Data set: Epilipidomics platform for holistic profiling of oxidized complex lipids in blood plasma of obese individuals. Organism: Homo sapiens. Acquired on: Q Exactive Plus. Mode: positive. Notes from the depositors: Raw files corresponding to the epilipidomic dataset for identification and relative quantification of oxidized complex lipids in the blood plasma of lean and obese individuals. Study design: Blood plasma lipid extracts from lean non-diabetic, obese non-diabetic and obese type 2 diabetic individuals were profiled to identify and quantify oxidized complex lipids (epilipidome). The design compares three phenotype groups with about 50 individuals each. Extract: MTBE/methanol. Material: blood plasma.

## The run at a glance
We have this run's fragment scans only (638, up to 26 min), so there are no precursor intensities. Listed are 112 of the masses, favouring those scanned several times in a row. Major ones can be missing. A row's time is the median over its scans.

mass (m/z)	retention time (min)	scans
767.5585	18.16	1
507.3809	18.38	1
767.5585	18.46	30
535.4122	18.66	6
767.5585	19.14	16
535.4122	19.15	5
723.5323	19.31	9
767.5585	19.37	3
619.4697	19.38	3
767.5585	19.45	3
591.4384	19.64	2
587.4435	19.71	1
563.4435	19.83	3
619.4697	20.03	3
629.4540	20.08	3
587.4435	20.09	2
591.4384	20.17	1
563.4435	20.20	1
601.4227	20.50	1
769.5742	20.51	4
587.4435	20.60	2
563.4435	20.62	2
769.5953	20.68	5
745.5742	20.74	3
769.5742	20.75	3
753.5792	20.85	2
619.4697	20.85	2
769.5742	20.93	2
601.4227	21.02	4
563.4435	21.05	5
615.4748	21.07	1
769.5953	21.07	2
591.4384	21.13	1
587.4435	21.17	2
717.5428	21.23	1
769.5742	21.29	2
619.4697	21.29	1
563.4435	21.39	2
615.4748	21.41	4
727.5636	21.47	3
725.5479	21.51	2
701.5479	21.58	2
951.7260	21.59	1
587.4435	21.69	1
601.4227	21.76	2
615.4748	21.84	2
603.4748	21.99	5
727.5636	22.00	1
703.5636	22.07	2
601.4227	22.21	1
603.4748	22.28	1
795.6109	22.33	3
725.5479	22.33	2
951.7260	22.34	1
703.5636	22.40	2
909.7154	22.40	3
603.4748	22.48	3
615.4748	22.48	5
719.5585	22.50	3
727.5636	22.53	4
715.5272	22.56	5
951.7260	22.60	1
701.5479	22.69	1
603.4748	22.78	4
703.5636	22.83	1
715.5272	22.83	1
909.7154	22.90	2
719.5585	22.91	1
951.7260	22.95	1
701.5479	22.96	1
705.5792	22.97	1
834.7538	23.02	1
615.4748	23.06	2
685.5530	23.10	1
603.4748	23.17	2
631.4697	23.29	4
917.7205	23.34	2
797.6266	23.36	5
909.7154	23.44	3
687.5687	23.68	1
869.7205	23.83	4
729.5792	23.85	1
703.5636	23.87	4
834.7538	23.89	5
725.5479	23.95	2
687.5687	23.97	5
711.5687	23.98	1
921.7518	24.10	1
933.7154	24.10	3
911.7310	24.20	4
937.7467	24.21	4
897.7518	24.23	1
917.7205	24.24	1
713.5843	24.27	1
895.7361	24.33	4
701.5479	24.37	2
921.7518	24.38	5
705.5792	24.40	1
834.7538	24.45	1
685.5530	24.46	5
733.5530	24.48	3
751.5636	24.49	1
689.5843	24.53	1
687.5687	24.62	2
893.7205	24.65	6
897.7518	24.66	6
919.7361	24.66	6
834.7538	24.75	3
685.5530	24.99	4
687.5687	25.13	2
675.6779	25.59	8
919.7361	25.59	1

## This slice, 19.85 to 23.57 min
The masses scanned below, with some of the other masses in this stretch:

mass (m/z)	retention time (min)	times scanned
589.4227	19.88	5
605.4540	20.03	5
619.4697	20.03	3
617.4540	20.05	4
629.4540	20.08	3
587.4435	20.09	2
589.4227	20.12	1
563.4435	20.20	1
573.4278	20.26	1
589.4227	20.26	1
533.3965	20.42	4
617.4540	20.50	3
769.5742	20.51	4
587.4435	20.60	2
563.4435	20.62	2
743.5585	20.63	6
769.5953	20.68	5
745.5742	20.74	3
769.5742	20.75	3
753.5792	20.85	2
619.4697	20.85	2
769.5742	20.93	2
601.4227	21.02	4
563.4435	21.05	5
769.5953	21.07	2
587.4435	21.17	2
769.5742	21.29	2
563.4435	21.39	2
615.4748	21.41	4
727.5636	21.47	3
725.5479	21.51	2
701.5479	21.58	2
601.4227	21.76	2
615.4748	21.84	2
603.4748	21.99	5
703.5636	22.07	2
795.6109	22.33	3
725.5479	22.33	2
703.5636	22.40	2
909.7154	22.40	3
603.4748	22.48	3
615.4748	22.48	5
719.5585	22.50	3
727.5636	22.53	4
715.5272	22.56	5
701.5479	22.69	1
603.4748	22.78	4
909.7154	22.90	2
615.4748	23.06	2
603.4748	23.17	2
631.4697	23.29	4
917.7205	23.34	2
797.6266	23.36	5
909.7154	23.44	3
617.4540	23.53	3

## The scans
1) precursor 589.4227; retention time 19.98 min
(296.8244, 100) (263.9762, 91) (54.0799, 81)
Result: Tentative composition C32H62O7P+. A better scan would help confirm this.

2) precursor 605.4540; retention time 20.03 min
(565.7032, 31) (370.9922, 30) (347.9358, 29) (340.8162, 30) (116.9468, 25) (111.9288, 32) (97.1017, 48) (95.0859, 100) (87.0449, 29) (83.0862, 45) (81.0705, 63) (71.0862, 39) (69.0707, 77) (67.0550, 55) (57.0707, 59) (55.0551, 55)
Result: Small ions: 97.1017 C7H13+, 95.0859 C7H11+, 87.0449 C4H7O2+, 83.0862 C6H11+, 81.0705 C6H9+, 71.0862 C5H11+. No formula scored well. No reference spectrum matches.

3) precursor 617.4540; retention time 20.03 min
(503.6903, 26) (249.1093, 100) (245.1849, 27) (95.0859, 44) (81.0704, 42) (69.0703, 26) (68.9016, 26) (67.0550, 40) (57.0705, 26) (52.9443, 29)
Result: Tentative composition C34H66O7P+. A better scan would help confirm this. Some main peaks are unassigned, so the spectrum may be mixed.

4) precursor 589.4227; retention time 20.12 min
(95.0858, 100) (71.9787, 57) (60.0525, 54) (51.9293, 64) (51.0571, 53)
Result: Tentative composition C32H62O7P+. A better scan would help confirm this.

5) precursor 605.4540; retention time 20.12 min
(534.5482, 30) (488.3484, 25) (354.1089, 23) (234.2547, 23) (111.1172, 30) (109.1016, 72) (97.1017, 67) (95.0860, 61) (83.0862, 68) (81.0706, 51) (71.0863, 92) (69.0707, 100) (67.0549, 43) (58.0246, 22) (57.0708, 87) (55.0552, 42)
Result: Small ions: 111.1172 C8H15+, 109.1016 C8H13+, 97.1017 C7H13+, 95.0860 C7H11+, 83.0862 C6H11+, 81.0706 C6H9+, 71.0863 C5H11+, 67.0549 C5H7+. No formula scored well. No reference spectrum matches.

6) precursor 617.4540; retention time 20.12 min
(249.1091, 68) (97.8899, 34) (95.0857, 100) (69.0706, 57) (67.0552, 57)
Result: A weak lead: PA 31:0, C34H67O8P, [M+H-H2O]+. A better scan would help confirm this.
Fragment ions: 95.0857 C7H11+; 69.0706 C5H9+; 67.0552 C5H7+

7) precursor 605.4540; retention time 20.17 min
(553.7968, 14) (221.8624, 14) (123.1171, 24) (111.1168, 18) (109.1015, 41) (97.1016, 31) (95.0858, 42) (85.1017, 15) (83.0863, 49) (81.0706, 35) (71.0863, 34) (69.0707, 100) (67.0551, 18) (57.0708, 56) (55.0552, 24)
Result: Small ions: 123.1171 C9H15+, 111.1168 C8H15+, 109.1015 C8H13+, 97.1016 C7H13+, 95.0858 C7H11+, 85.1017 C6H13+, 83.0863 C6H11+, 81.0706 C6H9+, 71.0863 C5H11+. No formula scored well. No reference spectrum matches.

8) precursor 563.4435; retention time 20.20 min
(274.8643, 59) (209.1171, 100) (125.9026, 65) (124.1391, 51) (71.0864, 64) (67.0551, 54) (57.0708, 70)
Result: C36H60NaO3+; most likely C36H60O3 as [M+Na]+. No structure assigned. Likely class: Steroids and steroid derivatives. A better scan would help confirm this.
Possible structures for C36H60O3 [M+Na]+ (probability): CC(=O)CCCCCCC(=O)OC1CCC2(C)C(=CCC3C2CCC2(C)C(C(C)CCCC(C)C)CCC32)C1 12%; CC(C)CCCC(C)C1CCC2C3CC=C4CC(OC(=O)CCCCCCCC=O)CCC4(C)C3CCC12C 11%; not listed 77%
Fragment ions: 209.1171 C12H17O3+; 71.0864 C5H11+; 67.0551 C5H7+; 57.0708 C4H9+

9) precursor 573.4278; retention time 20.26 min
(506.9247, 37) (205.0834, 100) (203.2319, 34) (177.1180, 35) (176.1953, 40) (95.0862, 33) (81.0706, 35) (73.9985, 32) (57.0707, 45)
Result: C37H58NaO3+; most likely C37H58O3 as [M+Na]+. No structure assigned. A better scan would help confirm this.
Fragment ions: 205.0834 C10H14NaO3+; 95.0862 C7H11+; 81.0706 C6H9+; 57.0707 C4H9+

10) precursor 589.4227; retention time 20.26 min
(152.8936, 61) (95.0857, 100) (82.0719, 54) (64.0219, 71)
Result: Tentative composition C32H62O7P+. A better scan would help confirm this.

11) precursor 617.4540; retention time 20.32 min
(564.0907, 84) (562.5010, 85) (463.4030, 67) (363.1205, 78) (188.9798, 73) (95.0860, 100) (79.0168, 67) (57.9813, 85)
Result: Tentative composition C34H66O7P+. A better scan would help confirm this. Some main peaks are unassigned, so the spectrum may be mixed.

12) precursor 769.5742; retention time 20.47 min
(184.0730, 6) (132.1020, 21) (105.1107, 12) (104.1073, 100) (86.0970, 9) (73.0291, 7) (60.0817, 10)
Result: Small ions: 132.1020 C6H14NO2+, 104.1073 C5H14NO+, 86.0970 C5H12N+, 73.0291 C3H5O2+. No formula scored well. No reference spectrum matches.

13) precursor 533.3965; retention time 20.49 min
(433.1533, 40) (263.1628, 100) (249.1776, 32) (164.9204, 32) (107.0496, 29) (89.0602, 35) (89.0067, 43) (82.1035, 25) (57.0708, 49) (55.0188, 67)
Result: Small ions: 107.0496 C7H7O+, 89.0602 C4H9O2+. No formula scored well. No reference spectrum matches.

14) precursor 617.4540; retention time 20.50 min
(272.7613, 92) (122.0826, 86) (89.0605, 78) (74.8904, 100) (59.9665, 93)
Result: Tentative composition C34H66O7P+. A better scan would help confirm this. Some main peaks are unassigned, so the spectrum may be mixed.

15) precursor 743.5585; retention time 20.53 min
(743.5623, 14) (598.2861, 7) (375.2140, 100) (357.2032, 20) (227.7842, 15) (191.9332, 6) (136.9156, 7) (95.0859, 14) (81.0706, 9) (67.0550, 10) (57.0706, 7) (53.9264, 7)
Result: Small ions: 95.0859 C7H11+, 81.0706 C6H9+, 57.0706 C4H9+. No formula scored well. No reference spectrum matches.

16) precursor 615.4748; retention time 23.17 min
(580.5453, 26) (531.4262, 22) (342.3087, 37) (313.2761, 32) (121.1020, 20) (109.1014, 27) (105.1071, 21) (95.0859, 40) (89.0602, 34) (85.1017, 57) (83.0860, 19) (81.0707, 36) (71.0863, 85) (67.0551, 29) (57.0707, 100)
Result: Small ions: 121.1020 C9H13+, 109.1014 C8H13+, 95.0859 C7H11+, 89.0602 C4H9O2+, 85.1017 C6H13+, 83.0860 C6H11+, 81.0707 C6H9+, 71.0863 C5H11+. No formula scored well. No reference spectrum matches.

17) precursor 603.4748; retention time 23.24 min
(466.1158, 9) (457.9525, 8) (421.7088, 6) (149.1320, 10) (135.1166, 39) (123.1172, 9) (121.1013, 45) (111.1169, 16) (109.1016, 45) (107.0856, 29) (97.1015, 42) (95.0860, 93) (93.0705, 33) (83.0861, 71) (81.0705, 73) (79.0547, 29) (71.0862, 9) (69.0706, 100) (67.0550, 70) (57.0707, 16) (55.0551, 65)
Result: Formula candidates: C34H68O6P+, score 0.52. Top candidate: [M+H]+ of C34H67O6P. Under C34H68O6P+: fragment formulas: 135.1166 C10H15+, 123.1172 C9H15+, 121.1013 C9H13+, 111.1169 C8H15+, 109.1016 C8H13+, 107.0856 C8H11+, 97.1015 C7H13+, 95.0860 C7H11+, 93.0705 C7H9+, 83.0861 C6H11+, 81.0705 C6H9+, 79.0547 C6H7+, 71.0862 C5H11+, 69.0706 C5H9+, 67.0550 C5H7+, 57.0707 C4H9+, 55.0551 C4H7+. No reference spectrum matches.

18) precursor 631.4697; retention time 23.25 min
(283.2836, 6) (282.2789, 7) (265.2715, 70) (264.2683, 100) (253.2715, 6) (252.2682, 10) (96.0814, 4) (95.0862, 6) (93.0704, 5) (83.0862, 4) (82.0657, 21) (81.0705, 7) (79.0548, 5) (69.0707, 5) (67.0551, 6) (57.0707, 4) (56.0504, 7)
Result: Small ions: 95.0862 C7H11+, 82.0657 C5H8N+, 81.0705 C6H9+, 79.0548 C6H7+. No formula scored well. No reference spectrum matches.

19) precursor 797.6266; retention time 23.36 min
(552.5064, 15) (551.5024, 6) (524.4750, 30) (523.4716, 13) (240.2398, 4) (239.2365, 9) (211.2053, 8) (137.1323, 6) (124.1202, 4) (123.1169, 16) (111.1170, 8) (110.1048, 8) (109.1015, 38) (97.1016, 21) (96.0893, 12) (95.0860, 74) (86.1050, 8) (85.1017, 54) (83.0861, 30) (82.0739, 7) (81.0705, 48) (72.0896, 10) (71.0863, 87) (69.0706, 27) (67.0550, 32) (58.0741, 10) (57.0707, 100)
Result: Small ions: 123.1169 C9H15+, 111.1170 C8H15+, 109.1015 C8H13+, 97.1016 C7H13+, 95.0860 C7H11+, 85.1017 C6H13+, 83.0861 C6H11+, 81.0705 C6H9+, 71.0863 C5H11+, 69.0706 C5H9+, 67.0550 C5H7+. No formula scored well. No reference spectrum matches.

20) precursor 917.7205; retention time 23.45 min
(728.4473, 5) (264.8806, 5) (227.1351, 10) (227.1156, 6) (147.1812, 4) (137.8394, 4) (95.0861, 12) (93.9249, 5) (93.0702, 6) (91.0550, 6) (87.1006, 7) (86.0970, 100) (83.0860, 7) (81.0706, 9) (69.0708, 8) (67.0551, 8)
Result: Small ions: 95.0861 C7H11+, 93.0702 C7H9+, 91.0550 C7H7+, 86.0970 C5H12N+, 83.0860 C6H11+, 81.0706 C6H9+. No formula scored well. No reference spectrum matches.

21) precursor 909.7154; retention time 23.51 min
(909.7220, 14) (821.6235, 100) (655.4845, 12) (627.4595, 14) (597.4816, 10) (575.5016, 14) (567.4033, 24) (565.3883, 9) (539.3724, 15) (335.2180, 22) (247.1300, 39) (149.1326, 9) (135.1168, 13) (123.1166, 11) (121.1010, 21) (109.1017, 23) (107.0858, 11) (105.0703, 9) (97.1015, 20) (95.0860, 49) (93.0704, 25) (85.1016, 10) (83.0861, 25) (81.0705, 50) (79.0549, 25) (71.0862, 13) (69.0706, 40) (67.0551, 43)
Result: Tentative composition C55H98NaO8+.
Fragment ions: 909.7220 C55H98NaO8+ precursor; 567.4033 C34H56NaO5+; 565.3883 C34H54NaO5+; 539.3724 C32H52NaO5+; 149.1326 C11H17+; 135.1168 C10H15+; 123.1166 C9H15+; 121.1010 C9H13+; 109.1017 C8H13+; 107.0858 C8H11+; 105.0703 C8H9+; 97.1015 C7H13+; 95.0860 C7H11+; 93.0704 C7H9+; 85.1016 C6H13+; 83.0861 C6H11+; 81.0705 C6H9+; 79.0549 C6H7+; 71.0862 C5H11+; 69.0706 C5H9+; 67.0551 C5H7+

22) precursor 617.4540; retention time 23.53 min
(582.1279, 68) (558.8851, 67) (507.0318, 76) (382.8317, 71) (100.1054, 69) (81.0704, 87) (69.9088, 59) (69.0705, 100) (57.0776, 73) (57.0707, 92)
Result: Tentative composition C34H66O7P+. A better scan would help confirm this. Some main peaks are unassigned, so the spectrum may be mixed.

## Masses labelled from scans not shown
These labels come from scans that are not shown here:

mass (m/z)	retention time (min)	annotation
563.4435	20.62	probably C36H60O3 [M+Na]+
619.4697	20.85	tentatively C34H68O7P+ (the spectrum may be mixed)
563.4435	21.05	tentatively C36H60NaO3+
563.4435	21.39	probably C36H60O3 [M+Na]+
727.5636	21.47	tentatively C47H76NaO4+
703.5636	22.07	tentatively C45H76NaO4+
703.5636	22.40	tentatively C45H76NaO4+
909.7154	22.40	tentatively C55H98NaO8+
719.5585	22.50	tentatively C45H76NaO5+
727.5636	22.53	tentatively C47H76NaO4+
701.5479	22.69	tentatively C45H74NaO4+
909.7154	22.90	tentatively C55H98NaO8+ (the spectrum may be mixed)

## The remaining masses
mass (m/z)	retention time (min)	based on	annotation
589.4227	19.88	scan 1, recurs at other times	tentatively C32H62O7P+ (perhaps background, or a peak's tail)
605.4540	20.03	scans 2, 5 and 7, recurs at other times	unassigned (perhaps background, or a peak's tail)
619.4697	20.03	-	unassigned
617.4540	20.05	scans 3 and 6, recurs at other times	tentatively PA 31:0, C34H67O8P [M+H-H2O]+ (perhaps background, or a peak's tail)
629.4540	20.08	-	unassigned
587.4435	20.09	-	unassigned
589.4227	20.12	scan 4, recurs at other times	tentatively C32H62O7P+ (perhaps background, or a peak's tail)
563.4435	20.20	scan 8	probably C36H60O3 [M+Na]+
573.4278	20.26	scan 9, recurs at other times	probably C37H58O3 [M+Na]+ (perhaps background, or a peak's tail)
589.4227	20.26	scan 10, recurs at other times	tentatively C32H62O7P+ (perhaps background, or a peak's tail)
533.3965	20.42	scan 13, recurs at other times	unassigned (perhaps background, or a peak's tail)
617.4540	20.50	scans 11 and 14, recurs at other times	tentatively C34H66O7P+ (the spectrum may be mixed) (perhaps background, or a peak's tail)
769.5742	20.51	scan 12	unassigned
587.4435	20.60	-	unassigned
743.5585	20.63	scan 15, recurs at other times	unassigned (perhaps background, or a peak's tail)
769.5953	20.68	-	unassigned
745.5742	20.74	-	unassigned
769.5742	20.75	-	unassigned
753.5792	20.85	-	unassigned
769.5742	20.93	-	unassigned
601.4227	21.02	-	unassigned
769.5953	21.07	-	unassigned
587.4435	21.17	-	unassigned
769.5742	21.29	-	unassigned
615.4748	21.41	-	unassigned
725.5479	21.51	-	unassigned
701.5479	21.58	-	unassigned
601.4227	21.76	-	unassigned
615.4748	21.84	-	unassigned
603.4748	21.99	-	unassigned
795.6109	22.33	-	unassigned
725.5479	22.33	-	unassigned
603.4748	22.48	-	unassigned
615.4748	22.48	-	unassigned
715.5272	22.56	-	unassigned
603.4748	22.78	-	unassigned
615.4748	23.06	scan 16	unassigned
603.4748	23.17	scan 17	unassigned
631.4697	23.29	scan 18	unassigned
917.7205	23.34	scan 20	unassigned
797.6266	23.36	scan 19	unassigned
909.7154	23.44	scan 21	tentatively C55H98NaO8+
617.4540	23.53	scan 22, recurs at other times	tentatively C34H66O7P+ (the spectrum may be mixed) (perhaps background, or a peak's tail)